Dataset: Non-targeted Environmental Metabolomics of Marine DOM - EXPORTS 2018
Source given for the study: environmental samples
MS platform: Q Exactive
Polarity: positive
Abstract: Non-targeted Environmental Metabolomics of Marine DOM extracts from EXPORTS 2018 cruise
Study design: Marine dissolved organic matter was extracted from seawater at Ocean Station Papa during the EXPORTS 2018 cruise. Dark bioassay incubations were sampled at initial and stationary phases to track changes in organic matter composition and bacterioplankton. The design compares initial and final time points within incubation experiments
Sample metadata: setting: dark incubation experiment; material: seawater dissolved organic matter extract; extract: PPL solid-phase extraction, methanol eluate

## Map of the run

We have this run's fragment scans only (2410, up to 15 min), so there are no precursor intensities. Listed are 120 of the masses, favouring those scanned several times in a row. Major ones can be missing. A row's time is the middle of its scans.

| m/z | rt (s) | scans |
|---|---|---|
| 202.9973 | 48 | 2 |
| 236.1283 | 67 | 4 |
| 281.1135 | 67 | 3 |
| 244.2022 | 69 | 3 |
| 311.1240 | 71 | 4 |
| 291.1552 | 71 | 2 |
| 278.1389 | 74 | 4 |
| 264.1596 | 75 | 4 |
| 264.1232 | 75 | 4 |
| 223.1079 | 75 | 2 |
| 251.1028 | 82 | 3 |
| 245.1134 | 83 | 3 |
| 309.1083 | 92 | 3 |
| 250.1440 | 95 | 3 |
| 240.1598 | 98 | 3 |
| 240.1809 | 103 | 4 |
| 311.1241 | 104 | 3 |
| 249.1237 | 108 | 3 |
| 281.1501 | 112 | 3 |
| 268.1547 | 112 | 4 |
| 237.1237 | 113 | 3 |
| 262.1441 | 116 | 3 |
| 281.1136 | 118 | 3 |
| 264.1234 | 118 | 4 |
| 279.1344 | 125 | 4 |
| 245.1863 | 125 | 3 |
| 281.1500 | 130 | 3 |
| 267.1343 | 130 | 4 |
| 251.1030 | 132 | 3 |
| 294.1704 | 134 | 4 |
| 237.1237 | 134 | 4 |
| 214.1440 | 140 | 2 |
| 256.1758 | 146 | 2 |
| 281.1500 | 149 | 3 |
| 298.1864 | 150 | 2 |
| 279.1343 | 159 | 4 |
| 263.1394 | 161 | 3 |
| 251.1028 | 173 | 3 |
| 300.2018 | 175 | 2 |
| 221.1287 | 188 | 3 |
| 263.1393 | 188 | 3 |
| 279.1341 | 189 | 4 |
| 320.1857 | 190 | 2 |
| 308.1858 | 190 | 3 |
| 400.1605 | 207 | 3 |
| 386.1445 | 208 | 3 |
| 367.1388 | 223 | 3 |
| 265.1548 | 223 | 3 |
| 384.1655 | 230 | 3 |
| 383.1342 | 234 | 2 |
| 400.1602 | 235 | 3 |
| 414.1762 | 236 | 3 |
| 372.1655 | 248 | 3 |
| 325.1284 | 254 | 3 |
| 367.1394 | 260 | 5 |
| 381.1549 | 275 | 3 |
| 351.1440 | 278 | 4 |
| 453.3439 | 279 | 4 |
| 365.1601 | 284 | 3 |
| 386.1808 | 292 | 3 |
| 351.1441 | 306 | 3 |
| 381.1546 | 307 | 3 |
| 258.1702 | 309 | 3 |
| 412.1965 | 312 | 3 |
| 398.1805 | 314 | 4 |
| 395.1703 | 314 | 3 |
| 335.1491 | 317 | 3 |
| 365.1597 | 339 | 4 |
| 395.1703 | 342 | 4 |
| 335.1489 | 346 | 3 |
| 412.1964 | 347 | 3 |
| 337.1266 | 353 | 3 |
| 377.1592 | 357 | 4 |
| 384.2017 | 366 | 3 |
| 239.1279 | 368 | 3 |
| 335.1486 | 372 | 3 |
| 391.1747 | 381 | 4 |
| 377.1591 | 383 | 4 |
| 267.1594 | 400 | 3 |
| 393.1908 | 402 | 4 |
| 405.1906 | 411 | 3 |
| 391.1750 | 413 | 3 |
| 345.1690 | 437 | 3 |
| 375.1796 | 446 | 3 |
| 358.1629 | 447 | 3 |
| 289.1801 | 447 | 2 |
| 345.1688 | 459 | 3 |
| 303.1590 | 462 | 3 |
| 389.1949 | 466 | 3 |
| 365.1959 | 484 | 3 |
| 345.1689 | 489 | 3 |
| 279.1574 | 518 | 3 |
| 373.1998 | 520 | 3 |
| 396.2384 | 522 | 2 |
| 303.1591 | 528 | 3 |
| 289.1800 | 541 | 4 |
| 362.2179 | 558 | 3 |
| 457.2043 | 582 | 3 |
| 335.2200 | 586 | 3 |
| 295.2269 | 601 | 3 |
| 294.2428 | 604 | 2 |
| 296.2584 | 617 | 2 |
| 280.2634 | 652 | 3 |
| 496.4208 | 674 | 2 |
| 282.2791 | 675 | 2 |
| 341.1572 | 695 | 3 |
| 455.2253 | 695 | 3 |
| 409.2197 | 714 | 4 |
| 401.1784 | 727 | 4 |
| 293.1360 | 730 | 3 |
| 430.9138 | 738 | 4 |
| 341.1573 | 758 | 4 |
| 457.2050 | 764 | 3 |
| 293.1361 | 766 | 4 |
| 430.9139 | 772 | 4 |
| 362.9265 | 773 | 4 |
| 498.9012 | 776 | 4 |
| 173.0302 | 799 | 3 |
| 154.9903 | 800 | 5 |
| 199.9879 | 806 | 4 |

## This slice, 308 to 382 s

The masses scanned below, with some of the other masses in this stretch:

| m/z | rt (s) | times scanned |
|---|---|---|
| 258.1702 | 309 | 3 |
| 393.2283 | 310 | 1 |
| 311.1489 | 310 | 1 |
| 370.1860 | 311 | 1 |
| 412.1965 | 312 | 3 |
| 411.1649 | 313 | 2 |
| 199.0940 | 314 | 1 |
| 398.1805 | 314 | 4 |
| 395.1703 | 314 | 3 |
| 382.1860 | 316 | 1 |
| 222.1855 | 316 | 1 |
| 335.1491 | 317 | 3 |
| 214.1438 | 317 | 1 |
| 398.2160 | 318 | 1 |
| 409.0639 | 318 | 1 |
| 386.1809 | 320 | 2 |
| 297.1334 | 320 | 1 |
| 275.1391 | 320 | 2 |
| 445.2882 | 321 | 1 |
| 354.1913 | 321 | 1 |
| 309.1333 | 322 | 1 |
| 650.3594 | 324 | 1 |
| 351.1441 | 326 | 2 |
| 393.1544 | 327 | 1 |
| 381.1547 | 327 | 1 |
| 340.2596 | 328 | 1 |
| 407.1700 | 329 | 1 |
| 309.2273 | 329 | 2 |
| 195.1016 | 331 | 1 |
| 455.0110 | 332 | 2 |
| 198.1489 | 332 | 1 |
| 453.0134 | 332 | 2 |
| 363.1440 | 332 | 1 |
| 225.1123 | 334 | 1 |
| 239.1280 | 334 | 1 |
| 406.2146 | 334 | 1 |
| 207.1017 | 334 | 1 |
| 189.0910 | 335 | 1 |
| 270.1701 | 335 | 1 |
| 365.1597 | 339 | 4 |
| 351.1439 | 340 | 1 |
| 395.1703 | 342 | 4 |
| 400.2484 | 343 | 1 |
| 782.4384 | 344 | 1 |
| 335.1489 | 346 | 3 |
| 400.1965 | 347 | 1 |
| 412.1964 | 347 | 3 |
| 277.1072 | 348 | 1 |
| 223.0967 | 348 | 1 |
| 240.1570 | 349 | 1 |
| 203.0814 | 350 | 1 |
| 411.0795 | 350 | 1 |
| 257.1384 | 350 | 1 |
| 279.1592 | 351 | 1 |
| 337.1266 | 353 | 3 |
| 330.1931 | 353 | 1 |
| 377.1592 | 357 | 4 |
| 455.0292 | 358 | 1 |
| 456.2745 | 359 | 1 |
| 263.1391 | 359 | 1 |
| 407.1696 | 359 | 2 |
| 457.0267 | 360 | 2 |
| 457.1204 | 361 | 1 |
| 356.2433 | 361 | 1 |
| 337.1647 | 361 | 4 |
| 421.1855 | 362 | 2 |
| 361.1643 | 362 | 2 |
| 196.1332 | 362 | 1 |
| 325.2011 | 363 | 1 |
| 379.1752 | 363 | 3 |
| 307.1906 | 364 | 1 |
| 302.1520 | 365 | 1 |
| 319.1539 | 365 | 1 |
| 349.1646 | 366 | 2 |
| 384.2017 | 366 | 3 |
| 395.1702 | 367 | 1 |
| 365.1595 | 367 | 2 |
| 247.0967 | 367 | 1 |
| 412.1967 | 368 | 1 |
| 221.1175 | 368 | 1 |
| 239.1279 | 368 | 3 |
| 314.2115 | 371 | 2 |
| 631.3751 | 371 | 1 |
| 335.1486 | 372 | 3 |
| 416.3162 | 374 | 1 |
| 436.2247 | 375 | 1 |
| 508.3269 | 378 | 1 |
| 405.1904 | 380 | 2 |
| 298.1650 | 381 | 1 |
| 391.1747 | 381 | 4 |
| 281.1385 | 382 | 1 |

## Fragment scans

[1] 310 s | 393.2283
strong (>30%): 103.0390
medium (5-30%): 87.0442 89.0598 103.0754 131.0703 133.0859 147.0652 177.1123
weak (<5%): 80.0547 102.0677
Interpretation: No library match. Ranked ion formulas (unconfirmed): C22H33O6+ 0.27. Low-mass fragments fit 147.0652 C6H11O4+, 133.0859 C6H13O3+, 131.0703 C6H11O3+, 103.0754 C5H11O2+, 103.0390 C4H7O3+, 89.0598 C4H9O2+, 87.0442 C4H7O2+.

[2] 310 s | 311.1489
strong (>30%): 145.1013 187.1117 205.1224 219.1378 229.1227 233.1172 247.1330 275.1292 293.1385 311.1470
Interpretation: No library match. No formula scored well. Mass differences fit H2O to 293.1385, CH2O2 + H2O to 247.1330. Low-mass fragments fit 145.1013 C11H13+.

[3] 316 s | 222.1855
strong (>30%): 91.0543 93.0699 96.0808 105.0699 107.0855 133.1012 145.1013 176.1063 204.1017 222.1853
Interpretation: Composition C14H24NO+; not identified further.
Peak assignments:
- m/z 222.1853 C14H24NO+ precursor
- m/z 145.1013 C11H13+
- m/z 133.1012 C10H13+ (C4H11NO lost)
- m/z 107.0855 C8H11+ (C6H13NO lost)
- m/z 105.0699 C8H9+ (C6H15NO lost)
- m/z 96.0808 C6H10N+ (C8H14O lost)
- m/z 93.0699 C7H9+ (C7H15NO lost)
- m/z 91.0543 C7H7+ (C7H17NO lost)

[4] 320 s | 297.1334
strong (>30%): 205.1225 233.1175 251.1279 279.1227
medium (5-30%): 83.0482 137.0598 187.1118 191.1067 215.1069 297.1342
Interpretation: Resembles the [M+H]+ spectrum of a known compound (CC(C(=O)O)=C1CCC2(C)CCC(=O)C(C)C2C1=O, m/z 265.1434); the precursor differs by +O2. Likely C15H20O6, observed as [M+H]+. The formula is firmer than the structure.
Peak assignments:
- m/z 297.1342 C15H21O6+ precursor
- m/z 279.1227 C15H19O5+ (H2O lost)
- m/z 251.1279 C14H19O4+ (CH2O2 lost)
- m/z 233.1175 C14H17O3+ (CH2O2 + H2O lost)
- m/z 215.1069 C14H15O2+
- m/z 205.1225 C13H17O2+ (C2H4O4 lost)
- m/z 191.1067 C12H15O2+ (C3H6O4 lost)
- m/z 137.0598 C8H9O2+ (C7H12O4 lost)
- m/z 83.0482 C5H7O+

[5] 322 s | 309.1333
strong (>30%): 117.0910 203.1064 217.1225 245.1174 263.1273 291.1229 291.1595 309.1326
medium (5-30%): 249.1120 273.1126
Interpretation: Ion C16H21O6+, likely [M+H]+ of C16H20O6; structure open.
Peak assignments:
- m/z 309.1326 C16H21O6+ precursor
- m/z 291.1229 C16H19O5+ (H2O lost)
- m/z 273.1126 C16H17O4+ (2 H2O lost)
- m/z 263.1273 C15H19O4+ (CH2O2 lost)
- m/z 249.1120 C14H17O4+ (C2H4O2 lost)
- m/z 245.1174 C15H17O3+ (CH2O2 + H2O lost)
- m/z 217.1225 C14H17O2+ (C2H4O4 lost)
- m/z 203.1064 C13H15O2+ (C3H6O4 lost)
- m/z 117.0910 C6H13O2+ (C10H8O4 lost)

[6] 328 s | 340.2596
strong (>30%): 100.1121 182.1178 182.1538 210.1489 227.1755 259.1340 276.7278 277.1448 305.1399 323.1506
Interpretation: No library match. No formula scored well. Low-mass fragments fit 100.1121 C6H14N+.

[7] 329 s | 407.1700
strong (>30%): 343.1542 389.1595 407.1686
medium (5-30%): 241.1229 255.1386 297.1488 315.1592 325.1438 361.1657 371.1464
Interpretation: Ion C21H27O8+, likely [M+H]+ of C21H26O8; structure open.
Peak assignments:
- m/z 407.1686 C21H27O8+ precursor
- m/z 389.1595 C21H25O7+ (H2O lost)
- m/z 361.1657 C20H25O6+ (CH2O2 lost)
- m/z 343.1542 C20H23O5+ (CH2O2 + H2O lost)
- m/z 325.1438 C20H21O4+
- m/z 315.1592 C19H23O4+ (C2H4O4 lost)
- m/z 297.1488 C19H21O3+ (C2H6O5 lost)
- m/z 255.1386 C17H19O2+ (C4H8O6 lost)
- m/z 241.1229 C16H17O2+ (C5H10O6 lost)

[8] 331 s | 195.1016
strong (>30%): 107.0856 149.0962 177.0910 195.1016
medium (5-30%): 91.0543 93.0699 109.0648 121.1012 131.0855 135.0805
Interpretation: Ion C11H15O3+, likely [M+H]+ of C11H14O3; structure open.
Peak assignments:
- m/z 195.1016 C11H15O3+ precursor
- m/z 177.0910 C11H13O2+ (H2O lost)
- m/z 149.0962 C10H13O+ (CH2O2 lost)
- m/z 135.0805 C9H11O+ (C2H4O2 lost)
- m/z 131.0855 C10H11+ (CH2O2 + H2O lost)
- m/z 109.0648 C7H9O+ (C4H6O2 lost)
- m/z 107.0856 C8H11+ (C3H4O3 lost)
- m/z 93.0699 C7H9+ (C4H6O3 lost)
- m/z 91.0543 C7H7+ (C4H8O3 lost)
Chance of each structure for C11H14O3 [M+H]+:
- 0.27 Dehydrololiolide, (R)-, CC1(C)CC(=O)CC2(C)OC(=O)C=C12
- 0.73 not listed

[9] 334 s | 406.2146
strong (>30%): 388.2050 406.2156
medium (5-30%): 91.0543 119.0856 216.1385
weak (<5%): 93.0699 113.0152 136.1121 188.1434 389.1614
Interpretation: Ion C23H33ClNO3+, likely [M+H]+ of C23H32ClNO3; structure open.
Peak assignments:
- m/z 406.2156 C23H33ClNO3+ precursor
- m/z 388.2050 C23H31ClNO2+ (H2O lost)
- m/z 216.1385 C14H18NO+ (C9H15ClO2 lost)
- m/z 188.1434 C13H18N+
- m/z 136.1121 C9H14N+
- m/z 119.0856 C9H11+
- m/z 113.0152 C6H6Cl+
- m/z 93.0699 C7H9+
- m/z 91.0543 C7H7+
Chance of each structure for C23H32ClNO3 [M+H]+:
- 0.19 halichlorine, CC1C=CC(O)C=C(Cl)CCOC(=O)C2=CCC3CCCC4(CCCC14)N3C2
- 0.81 not listed

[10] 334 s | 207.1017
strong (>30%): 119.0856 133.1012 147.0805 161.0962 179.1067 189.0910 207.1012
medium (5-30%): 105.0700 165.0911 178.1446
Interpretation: Composition C12H15O3+; not identified further.
Peak assignments:
- m/z 207.1012 C12H15O3+ precursor
- m/z 189.0910 C12H13O2+ (H2O lost)
- m/z 179.1067 C11H15O2+ (CO lost)
- m/z 165.0911 C10H13O2+ (C2H2O lost)
- m/z 161.0962 C11H13O+ (CH2O2 lost)
- m/z 147.0805 C10H11O+ (C2H4O2 lost)
- m/z 133.1012 C10H13+ (C2H2O3 lost)
- m/z 119.0856 C9H11+ (C3H4O3 lost)
- m/z 105.0700 C8H9+ (C4H6O3 lost)

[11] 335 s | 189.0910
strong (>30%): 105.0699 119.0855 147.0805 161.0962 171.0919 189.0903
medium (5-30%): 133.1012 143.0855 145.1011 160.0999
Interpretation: Composition C12H13O2+; not identified further.
Peak assignments:
- m/z 189.0903 C12H13O2+ precursor
- m/z 161.0962 C11H13O+ (CO lost)
- m/z 147.0805 C10H11O+ (C2H2O lost)
- m/z 145.1011 C11H13+ (CO2 lost)
- m/z 143.0855 C11H11+ (CH2O2 lost)
- m/z 133.1012 C10H13+ (C2O2 lost)
- m/z 119.0855 C9H11+ (C3H2O2 lost)
- m/z 105.0699 C8H9+ (C4H4O2 lost)

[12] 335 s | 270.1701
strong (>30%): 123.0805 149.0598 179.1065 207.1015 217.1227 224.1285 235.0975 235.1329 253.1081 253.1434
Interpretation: Composition C14H24NO4+; not identified further.
Peak assignments:
- m/z 253.1434 C14H21O4+ (NH3 lost)
- m/z 235.1329 C14H19O3+ (H2O + NH3 lost)
- m/z 224.1285 C12H18NO3+ (C2H6O lost)
- m/z 217.1227 C14H17O2+ (2 H2O + NH3 lost)
- m/z 207.1015 C12H15O3+
- m/z 179.1065 C11H15O2+ (C3H9NO2 lost)

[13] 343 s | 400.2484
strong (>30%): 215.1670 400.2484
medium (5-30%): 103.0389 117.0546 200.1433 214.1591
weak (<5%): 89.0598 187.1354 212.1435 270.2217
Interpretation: Tentative composition C24H34NO4+.
Peak assignments:
- m/z 400.2484 C24H34NO4+ precursor
- m/z 270.2217 C19H28N+ (C5H6O4 lost)
- m/z 215.1670 C15H21N+•
- m/z 214.1591 C15H20N+ (C9H14O4 lost)
- m/z 212.1435 C15H18N+ (C9H16O4 lost)
- m/z 200.1433 C14H18N+
- m/z 117.0546 C5H9O3+
- m/z 103.0389 C4H7O3+

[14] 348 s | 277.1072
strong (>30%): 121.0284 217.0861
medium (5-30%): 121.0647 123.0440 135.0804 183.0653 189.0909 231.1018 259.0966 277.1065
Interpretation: Composition C15H17O5+; not identified further.
Peak assignments:
- m/z 277.1065 C15H17O5+ precursor
- m/z 259.0966 C15H15O4+ (H2O lost)
- m/z 231.1018 C14H15O3+ (CH2O2 lost)
- m/z 217.0861 C13H13O3+ (C2H4O2 lost)
- m/z 189.0909 C12H13O2+ (C3H4O3 lost)
- m/z 183.0653 C9H11O4+ (C6H6O lost)
- m/z 135.0804 C9H11O+ (C6H6O4 lost)
- m/z 123.0440 C7H7O2+ (C8H10O3 lost)
- m/z 121.0647 C8H9O+ (C7H8O4 lost)
- m/z 121.0284 C7H5O2+ (C8H12O3 lost)

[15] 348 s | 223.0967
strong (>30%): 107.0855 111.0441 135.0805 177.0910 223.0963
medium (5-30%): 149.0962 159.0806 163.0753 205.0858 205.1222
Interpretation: Composition C12H15O4+; not identified further.
Peak assignments:
- m/z 223.0963 C12H15O4+ precursor
- m/z 205.0858 C12H13O3+ (H2O lost)
- m/z 177.0910 C11H13O2+ (CH2O2 lost)
- m/z 163.0753 C10H11O2+ (C2H4O2 lost)
- m/z 159.0806 C11H11O+ (CH2O2 + H2O lost)
- m/z 149.0962 C10H13O+ (C2H2O3 lost)
- m/z 135.0805 C9H11O+ (C3H4O3 lost)
- m/z 111.0441 C6H7O2+ (C6H8O2 lost)
- m/z 107.0855 C8H11+ (C4H4O4 lost)

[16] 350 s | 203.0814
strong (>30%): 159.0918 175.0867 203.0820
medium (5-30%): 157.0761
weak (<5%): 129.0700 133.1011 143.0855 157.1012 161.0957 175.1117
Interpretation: Composition C11H11N2O2+; not identified further.
Peak assignments:
- m/z 203.0820 C11H11N2O2+ precursor
- m/z 175.0867 C10H11N2O+ (CO lost)
- m/z 159.0918 C10H11N2+ (CO2 lost)
- m/z 157.0761 C10H9N2+ (CH2O2 lost)

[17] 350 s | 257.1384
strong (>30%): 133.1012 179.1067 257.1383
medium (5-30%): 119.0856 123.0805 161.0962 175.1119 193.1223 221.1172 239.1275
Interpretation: Ion C13H21O5+, likely [M+H]+ of C13H20O5; structure open.
Peak assignments:
- m/z 257.1383 C13H21O5+ precursor
- m/z 239.1275 C13H19O4+ (H2O lost)
- m/z 221.1172 C13H17O3+ (2 H2O lost)
- m/z 193.1223 C12H17O2+ (CH2O2 + H2O lost)
- m/z 179.1067 C11H15O2+ (C2H6O3 lost)
- m/z 175.1119 C12H15O+
- m/z 161.0962 C11H13O+
- m/z 133.1012 C10H13+ (C3H8O5 lost)
- m/z 119.0856 C9H11+ (C4H10O5 lost)

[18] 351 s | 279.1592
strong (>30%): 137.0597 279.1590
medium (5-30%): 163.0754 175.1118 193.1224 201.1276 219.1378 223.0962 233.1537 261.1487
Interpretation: Composition C16H23O4+; not identified further.
Peak assignments:
- m/z 279.1590 C16H23O4+ precursor
- m/z 261.1487 C16H21O3+ (H2O lost)
- m/z 233.1537 C15H21O2+ (CH2O2 lost)
- m/z 223.0962 C12H15O4+ (C4H8 lost)
- m/z 219.1378 C14H19O2+ (C2H4O2 lost)
- m/z 201.1276 C14H17O+ (C2H6O3 lost)
- m/z 193.1224 C12H17O2+ (C4H6O2 lost)
- m/z 175.1118 C12H15O+ (C4H8O3 lost)
- m/z 163.0754 C10H11O2+ (C6H12O2 lost)
- m/z 137.0597 C8H9O2+ (C8H14O2 lost)

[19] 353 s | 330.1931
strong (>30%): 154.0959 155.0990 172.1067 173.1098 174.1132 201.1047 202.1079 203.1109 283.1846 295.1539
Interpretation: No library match. No formula scored well. Low-mass fragments fit 174.1132 C8H16NO3+.

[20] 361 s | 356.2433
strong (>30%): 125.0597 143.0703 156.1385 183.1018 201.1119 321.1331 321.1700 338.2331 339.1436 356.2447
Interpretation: Composition C19H34NO5+; not identified further.
Peak assignments:
- m/z 356.2447 C19H34NO5+ precursor
- m/z 338.2331 C19H32NO4+ (H2O lost)
- m/z 201.1119 C10H17O4+ (C9H17NO lost)
- m/z 183.1018 C10H15O3+ (C9H19NO2 lost)
- m/z 156.1385 C9H18NO+
- m/z 143.0703 C7H11O3+
- m/z 125.0597 C7H9O2+

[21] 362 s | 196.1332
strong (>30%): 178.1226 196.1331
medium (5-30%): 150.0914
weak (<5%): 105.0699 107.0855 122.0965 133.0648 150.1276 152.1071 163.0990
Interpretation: Composition C11H18NO2+; not identified further.
Peak assignments:
- m/z 196.1331 C11H18NO2+ precursor
- m/z 178.1226 C11H16NO+ (H2O lost)
- m/z 150.0914 C9H12NO+ (C2H6O lost)

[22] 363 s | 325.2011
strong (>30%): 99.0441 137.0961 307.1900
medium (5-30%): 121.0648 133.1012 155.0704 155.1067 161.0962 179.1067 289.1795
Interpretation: Composition C18H29O5+; not identified further.
Peak assignments:
- m/z 307.1900 C18H27O4+ (H2O lost)
- m/z 289.1795 C18H25O3+ (2 H2O lost)
- m/z 179.1067 C11H15O2+ (C7H14O3 lost)
- m/z 161.0962 C11H13O+ (C7H16O4 lost)
- m/z 155.1067 C9H15O2+ (C9H14O3 lost)
- m/z 155.0704 C8H11O3+ (C10H18O2 lost)
- m/z 137.0961 C9H13O+ (C9H16O4 lost)
- m/z 133.1012 C10H13+ (C8H16O5 lost)
- m/z 121.0648 C8H9O+
- m/z 99.0441 C5H7O2+

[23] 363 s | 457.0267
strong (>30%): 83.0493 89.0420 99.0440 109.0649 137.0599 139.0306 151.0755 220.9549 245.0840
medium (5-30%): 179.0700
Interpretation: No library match. No formula scored well. Low-mass fragments fit 137.0599 C8H9O2+, 109.0649 C7H9O+, 99.0440 C5H7O2+, 83.0493 C5H7O+.

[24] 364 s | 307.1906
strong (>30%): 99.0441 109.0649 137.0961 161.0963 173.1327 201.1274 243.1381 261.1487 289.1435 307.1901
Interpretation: Composition C18H27O4+; not identified further.
Peak assignments:
- m/z 307.1901 C18H27O4+ precursor
- m/z 261.1487 C16H21O3+ (C2H6O lost)
- m/z 243.1381 C16H19O2+
- m/z 201.1274 C14H17O+ (C4H10O3 lost)
- m/z 173.1327 C13H17+ (C5H10O4 lost)
- m/z 161.0963 C11H13O+ (C7H14O3 lost)
- m/z 137.0961 C9H13O+ (C9H14O3 lost)
- m/z 109.0649 C7H9O+ (C11H18O3 lost)
- m/z 99.0441 C5H7O2+

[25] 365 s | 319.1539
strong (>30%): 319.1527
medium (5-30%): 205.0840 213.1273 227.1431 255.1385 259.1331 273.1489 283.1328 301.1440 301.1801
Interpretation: Composition C18H23O5+; not identified further.
Peak assignments:
- m/z 319.1527 C18H23O5+ precursor
- m/z 301.1440 C18H21O4+ (H2O lost)
- m/z 283.1328 C18H19O3+ (2 H2O lost)
- m/z 273.1489 C17H21O3+ (CH2O2 lost)
- m/z 259.1331 C16H19O3+ (C2H4O2 lost)
- m/z 255.1385 C17H19O2+ (CH2O2 + H2O lost)
- m/z 227.1431 C16H19O+ (C2H4O4 lost)
- m/z 213.1273 C15H17O+ (C3H6O4 lost)

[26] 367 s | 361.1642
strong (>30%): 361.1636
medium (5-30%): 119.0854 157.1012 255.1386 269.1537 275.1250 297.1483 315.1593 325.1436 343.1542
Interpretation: Composition C20H25O6+; not identified further.
Peak assignments:
- m/z 361.1636 C20H25O6+ precursor
- m/z 343.1542 C20H23O5+ (H2O lost)
- m/z 325.1436 C20H21O4+ (2 H2O lost)
- m/z 315.1593 C19H23O4+ (CH2O2 lost)
- m/z 297.1483 C19H21O3+ (CH2O2 + H2O lost)
- m/z 269.1537 C18H21O2+ (C2H4O4 lost)
- m/z 255.1386 C17H19O2+ (C3H6O4 lost)
- m/z 157.1012 C12H13+
- m/z 119.0854 C9H11+

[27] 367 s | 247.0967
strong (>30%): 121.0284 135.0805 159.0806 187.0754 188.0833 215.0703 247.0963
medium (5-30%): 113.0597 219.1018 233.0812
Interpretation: Composition C14H15O4+; not identified further.
Peak assignments:
- m/z 247.0963 C14H15O4+ precursor
- m/z 233.0812 C13H13O4+ (CH2 lost)
- m/z 219.1018 C13H15O3+ (CO lost)
- m/z 215.0703 C13H11O3+ (CH4O lost)
- m/z 188.0833 C12H12O2+•
- m/z 187.0754 C12H11O2+ (C2H4O2 lost)
- m/z 159.0806 C11H11O+ (C3H4O3 lost)
- m/z 135.0805 C9H11O+ (C5H4O3 lost)
- m/z 121.0284 C7H5O2+ (C7H10O2 lost)
- m/z 113.0597 C6H9O2+ (C8H6O2 lost)

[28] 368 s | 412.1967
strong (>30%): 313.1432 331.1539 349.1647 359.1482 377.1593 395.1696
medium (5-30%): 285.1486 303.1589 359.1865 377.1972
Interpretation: Ion C20H30NO8+, likely [M+NH4]+ of C20H26O8; structure open.
Peak assignments:
- m/z 395.1696 C20H27O8+ (NH3 lost)
- m/z 377.1593 C20H25O7+ (H2O + NH3 lost)
- m/z 359.1482 C20H23O6+ (2 H2O + NH3 lost)
- m/z 349.1647 C19H25O6+ (CH5NO2 lost)
- m/z 331.1539 C19H23O5+
- m/z 313.1432 C19H21O4+
- m/z 303.1589 C18H23O4+ (C2H7NO4 lost)
- m/z 285.1486 C18H21O3+

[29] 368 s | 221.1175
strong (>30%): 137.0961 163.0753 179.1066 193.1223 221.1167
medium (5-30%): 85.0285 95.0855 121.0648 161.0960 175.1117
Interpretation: Composition C13H17O3+; not identified further.
Peak assignments:
- m/z 221.1167 C13H17O3+ precursor
- m/z 193.1223 C12H17O2+ (CO lost)
- m/z 179.1066 C11H15O2+ (C2H2O lost)
- m/z 175.1117 C12H15O+ (CH2O2 lost)
- m/z 163.0753 C10H11O2+ (C3H6O lost)
- m/z 161.0960 C11H13O+ (C2H4O2 lost)
- m/z 137.0961 C9H13O+ (C4H4O2 lost)
- m/z 121.0648 C8H9O+ (C5H8O2 lost)
- m/z 95.0855 C7H11+ (C6H6O3 lost)
- m/z 85.0285 C4H5O2+ (C9H12O lost)

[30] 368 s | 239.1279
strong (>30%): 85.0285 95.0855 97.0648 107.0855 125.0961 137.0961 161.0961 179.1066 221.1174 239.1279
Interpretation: Ion C13H19O4+, likely [M+H]+ of C13H18O4; structure open.
Peak assignments:
- m/z 239.1279 C13H19O4+ precursor
- m/z 221.1174 C13H17O3+ (H2O lost)
- m/z 179.1066 C11H15O2+ (C2H4O2 lost)
- m/z 161.0961 C11H13O+ (C2H6O3 lost)
- m/z 137.0961 C9H13O+ (C4H6O3 lost)
- m/z 125.0961 C8H13O+ (C5H6O3 lost)
- m/z 107.0855 C8H11+ (C5H8O4 lost)
- m/z 97.0648 C6H9O+ (C7H10O3 lost)
- m/z 95.0855 C7H11+ (C6H8O4 lost)
- m/z 85.0285 C4H5O2+ (C9H14O2 lost)

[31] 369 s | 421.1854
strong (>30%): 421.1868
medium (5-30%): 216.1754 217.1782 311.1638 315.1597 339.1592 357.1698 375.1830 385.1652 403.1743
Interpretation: Tentative composition C22H29O8+.
Peak assignments:
- m/z 421.1868 C22H29O8+ precursor
- m/z 403.1743 C22H27O7+ (H2O lost)
- m/z 385.1652 C22H25O6+ (2 H2O lost)
- m/z 357.1698 C21H25O5+ (CH2O2 + H2O lost)
- m/z 339.1592 C21H23O4+
- m/z 315.1597 C19H23O4+ (C3H6O4 lost)
- m/z 311.1638 C20H23O3+ (C2H6O5 lost)

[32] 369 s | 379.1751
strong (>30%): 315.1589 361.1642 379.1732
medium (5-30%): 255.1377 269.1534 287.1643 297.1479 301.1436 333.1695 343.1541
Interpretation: Ion C20H27O7+, likely [M+H]+ of C20H26O7; structure open.
Peak assignments:
- m/z 379.1732 C20H27O7+ precursor
- m/z 361.1642 C20H25O6+ (H2O lost)
- m/z 343.1541 C20H23O5+ (2 H2O lost)
- m/z 333.1695 C19H25O5+ (CH2O2 lost)
- m/z 315.1589 C19H23O4+ (CH2O2 + H2O lost)
- m/z 301.1436 C18H21O4+ (C2H6O3 lost)
- m/z 297.1479 C19H21O3+
- m/z 287.1643 C18H23O3+ (C2H4O4 lost)
- m/z 269.1534 C18H21O2+ (C2H6O5 lost)
- m/z 255.1377 C17H19O2+ (C3H8O5 lost)

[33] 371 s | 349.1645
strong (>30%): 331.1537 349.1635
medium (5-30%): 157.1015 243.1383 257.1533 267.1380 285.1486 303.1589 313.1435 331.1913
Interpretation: Composition C19H25O6+; not identified further.
Peak assignments:
- m/z 349.1635 C19H25O6+ precursor
- m/z 331.1537 C19H23O5+ (H2O lost)
- m/z 313.1435 C19H21O4+ (2 H2O lost)
- m/z 303.1589 C18H23O4+ (CH2O2 lost)
- m/z 285.1486 C18H21O3+ (CH2O2 + H2O lost)
- m/z 267.1380 C18H19O2+
- m/z 257.1533 C17H21O2+ (C2H4O4 lost)
- m/z 243.1383 C16H19O2+ (C3H6O4 lost)
- m/z 157.1015 C12H13+ (C7H12O6 lost)

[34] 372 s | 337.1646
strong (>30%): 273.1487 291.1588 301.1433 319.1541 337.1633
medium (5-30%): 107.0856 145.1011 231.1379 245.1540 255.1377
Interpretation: Ion C18H25O6+, likely [M+H]+ of C18H24O6; structure open.
Peak assignments:
- m/z 337.1633 C18H25O6+ precursor
- m/z 319.1541 C18H23O5+ (H2O lost)
- m/z 301.1433 C18H21O4+ (2 H2O lost)
- m/z 291.1588 C17H23O4+ (CH2O2 lost)
- m/z 273.1487 C17H21O3+ (CH2O2 + H2O lost)
- m/z 255.1377 C17H19O2+
- m/z 245.1540 C16H21O2+ (C2H4O4 lost)
- m/z 231.1379 C15H19O2+ (C3H6O4 lost)
- m/z 145.1011 C11H13+ (C7H12O6 lost)
- m/z 107.0856 C8H11+

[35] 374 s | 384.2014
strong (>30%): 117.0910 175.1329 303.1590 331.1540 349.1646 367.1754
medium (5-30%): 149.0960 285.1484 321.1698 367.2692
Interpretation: Ion C19H30NO7+, likely [M+NH4]+ of C19H26O7; structure open.
Peak assignments:
- m/z 367.1754 C19H27O7+ (NH3 lost)
- m/z 349.1646 C19H25O6+ (H2O + NH3 lost)
- m/z 331.1540 C19H23O5+ (2 H2O + NH3 lost)
- m/z 321.1698 C18H25O5+ (CH5NO2 lost)
- m/z 303.1590 C18H23O4+
- m/z 285.1484 C18H21O3+
- m/z 175.1329 C9H19O3+
- m/z 149.0960 C10H13O+
- m/z 117.0910 C6H13O2+

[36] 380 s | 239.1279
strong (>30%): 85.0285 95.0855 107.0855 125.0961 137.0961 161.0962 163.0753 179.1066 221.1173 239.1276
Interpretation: Ion C13H19O4+, likely [M+H]+ of C13H18O4; structure open.
Peak assignments:
- m/z 239.1276 C13H19O4+ precursor
- m/z 221.1173 C13H17O3+ (H2O lost)
- m/z 179.1066 C11H15O2+ (C2H4O2 lost)
- m/z 163.0753 C10H11O2+ (C3H8O2 lost)
- m/z 161.0962 C11H13O+ (C2H6O3 lost)
- m/z 137.0961 C9H13O+ (C4H6O3 lost)
- m/z 125.0961 C8H13O+ (C5H6O3 lost)
- m/z 107.0855 C8H11+ (C5H8O4 lost)
- m/z 95.0855 C7H11+ (C6H8O4 lost)
- m/z 85.0285 C4H5O2+ (C9H14O2 lost)

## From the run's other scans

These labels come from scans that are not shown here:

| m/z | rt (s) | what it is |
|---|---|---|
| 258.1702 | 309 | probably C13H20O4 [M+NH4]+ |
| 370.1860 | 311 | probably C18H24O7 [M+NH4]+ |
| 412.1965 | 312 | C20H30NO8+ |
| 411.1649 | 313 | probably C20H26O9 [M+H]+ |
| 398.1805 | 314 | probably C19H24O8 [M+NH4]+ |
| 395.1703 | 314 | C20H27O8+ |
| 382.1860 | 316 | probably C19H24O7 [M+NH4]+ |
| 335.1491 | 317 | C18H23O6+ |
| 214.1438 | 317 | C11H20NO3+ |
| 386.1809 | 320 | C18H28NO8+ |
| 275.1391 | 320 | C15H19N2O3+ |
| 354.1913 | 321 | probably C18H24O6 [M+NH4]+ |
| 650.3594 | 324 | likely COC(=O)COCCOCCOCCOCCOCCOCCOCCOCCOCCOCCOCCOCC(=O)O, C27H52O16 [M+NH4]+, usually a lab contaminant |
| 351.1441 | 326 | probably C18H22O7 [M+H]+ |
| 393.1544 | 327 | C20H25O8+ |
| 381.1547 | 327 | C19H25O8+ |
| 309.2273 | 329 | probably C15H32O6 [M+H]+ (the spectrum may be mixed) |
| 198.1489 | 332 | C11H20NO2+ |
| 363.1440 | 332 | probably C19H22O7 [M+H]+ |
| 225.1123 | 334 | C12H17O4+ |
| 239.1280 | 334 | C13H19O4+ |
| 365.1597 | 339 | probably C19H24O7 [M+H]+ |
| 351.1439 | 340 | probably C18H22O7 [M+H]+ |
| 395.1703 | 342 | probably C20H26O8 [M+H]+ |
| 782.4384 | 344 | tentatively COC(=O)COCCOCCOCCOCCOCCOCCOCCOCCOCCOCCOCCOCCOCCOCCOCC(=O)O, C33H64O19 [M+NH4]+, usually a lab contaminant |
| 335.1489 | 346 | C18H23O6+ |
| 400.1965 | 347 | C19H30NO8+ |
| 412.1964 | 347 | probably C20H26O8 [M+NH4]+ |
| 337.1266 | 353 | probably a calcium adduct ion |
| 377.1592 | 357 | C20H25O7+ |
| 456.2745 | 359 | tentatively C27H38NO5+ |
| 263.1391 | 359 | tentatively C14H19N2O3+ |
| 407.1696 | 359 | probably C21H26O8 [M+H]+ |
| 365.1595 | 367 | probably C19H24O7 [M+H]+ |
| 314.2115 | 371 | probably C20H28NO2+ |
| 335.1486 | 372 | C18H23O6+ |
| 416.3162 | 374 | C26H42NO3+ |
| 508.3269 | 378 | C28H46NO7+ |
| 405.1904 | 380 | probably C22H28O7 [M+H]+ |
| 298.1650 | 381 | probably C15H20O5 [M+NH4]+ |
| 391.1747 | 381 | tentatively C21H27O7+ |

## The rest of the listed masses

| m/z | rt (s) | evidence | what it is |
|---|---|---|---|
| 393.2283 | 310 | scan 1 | unassigned |
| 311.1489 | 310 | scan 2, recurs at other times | unassigned (perhaps background, or a peak's tail) |
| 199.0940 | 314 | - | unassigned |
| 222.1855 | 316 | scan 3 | C14H24NO+ |
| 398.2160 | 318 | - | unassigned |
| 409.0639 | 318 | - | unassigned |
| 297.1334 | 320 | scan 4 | probably C15H20O6 [M+H]+ |
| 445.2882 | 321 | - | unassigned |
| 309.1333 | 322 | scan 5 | probably C16H20O6 [M+H]+ |
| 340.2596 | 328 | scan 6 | unassigned |
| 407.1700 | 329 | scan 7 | probably C21H26O8 [M+H]+ |
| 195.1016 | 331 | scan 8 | probably C11H14O3 [M+H]+ |
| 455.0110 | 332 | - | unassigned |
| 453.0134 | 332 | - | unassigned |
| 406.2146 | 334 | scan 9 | probably C23H32ClNO3 [M+H]+ |
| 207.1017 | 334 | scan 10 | C12H15O3+ |
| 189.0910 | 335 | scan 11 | C12H13O2+ |
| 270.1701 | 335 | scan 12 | C14H24NO4+ |
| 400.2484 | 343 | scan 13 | tentatively C24H34NO4+ |
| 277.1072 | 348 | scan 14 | C15H17O5+ |
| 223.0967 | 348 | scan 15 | C12H15O4+ |
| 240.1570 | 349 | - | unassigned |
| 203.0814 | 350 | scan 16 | C11H11N2O2+ |
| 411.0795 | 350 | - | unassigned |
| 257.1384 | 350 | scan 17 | probably C13H20O5 [M+H]+ |
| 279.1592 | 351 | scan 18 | C16H23O4+ |
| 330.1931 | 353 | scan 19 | unassigned |
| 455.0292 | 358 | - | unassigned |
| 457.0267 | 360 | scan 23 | unassigned |
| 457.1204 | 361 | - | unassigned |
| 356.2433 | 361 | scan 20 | C19H34NO5+ |
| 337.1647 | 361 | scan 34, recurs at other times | probably C18H24O6 [M+H]+ (perhaps background, or a peak's tail) |
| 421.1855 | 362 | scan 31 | tentatively C22H29O8+ |
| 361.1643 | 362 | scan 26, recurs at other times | C20H25O6+ (perhaps background, or a peak's tail) |
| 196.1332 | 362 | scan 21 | C11H18NO2+ |
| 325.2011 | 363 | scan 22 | C18H29O5+ |
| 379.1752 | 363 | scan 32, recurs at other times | probably C20H26O7 [M+H]+ (perhaps background, or a peak's tail) |
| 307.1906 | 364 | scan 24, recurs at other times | C18H27O4+ (perhaps background, or a peak's tail) |
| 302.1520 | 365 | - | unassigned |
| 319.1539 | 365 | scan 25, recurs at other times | C18H23O5+ (perhaps background, or a peak's tail) |
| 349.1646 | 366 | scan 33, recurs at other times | C19H25O6+ (perhaps background, or a peak's tail) |
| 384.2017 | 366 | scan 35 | probably C19H26O7 [M+NH4]+ |
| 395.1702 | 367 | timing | probably [M+H]+ of the molecule that gives 412.1967 (C20H26O8) |
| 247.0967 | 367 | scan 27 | C14H15O4+ |
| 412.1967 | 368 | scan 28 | probably C20H26O8 [M+NH4]+ |
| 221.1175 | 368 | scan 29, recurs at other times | C13H17O3+ (perhaps background, or a peak's tail) |
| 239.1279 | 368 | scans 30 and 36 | probably C13H18O4 [M+H]+ |
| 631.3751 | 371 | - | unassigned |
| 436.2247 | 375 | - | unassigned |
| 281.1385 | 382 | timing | probably [M+H]+ of the molecule that gives 298.1650 (C15H20O5) |

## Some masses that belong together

- At 368 s, 2 masses probably come from one molecule, C20H26O8: 412.1967 [M+NH4]+ and 395.1702 [M+H]+.
- At 381 s, 2 masses probably come from one molecule, C15H20O5: 298.1650 [M+NH4]+ and 281.1385 [M+H]+.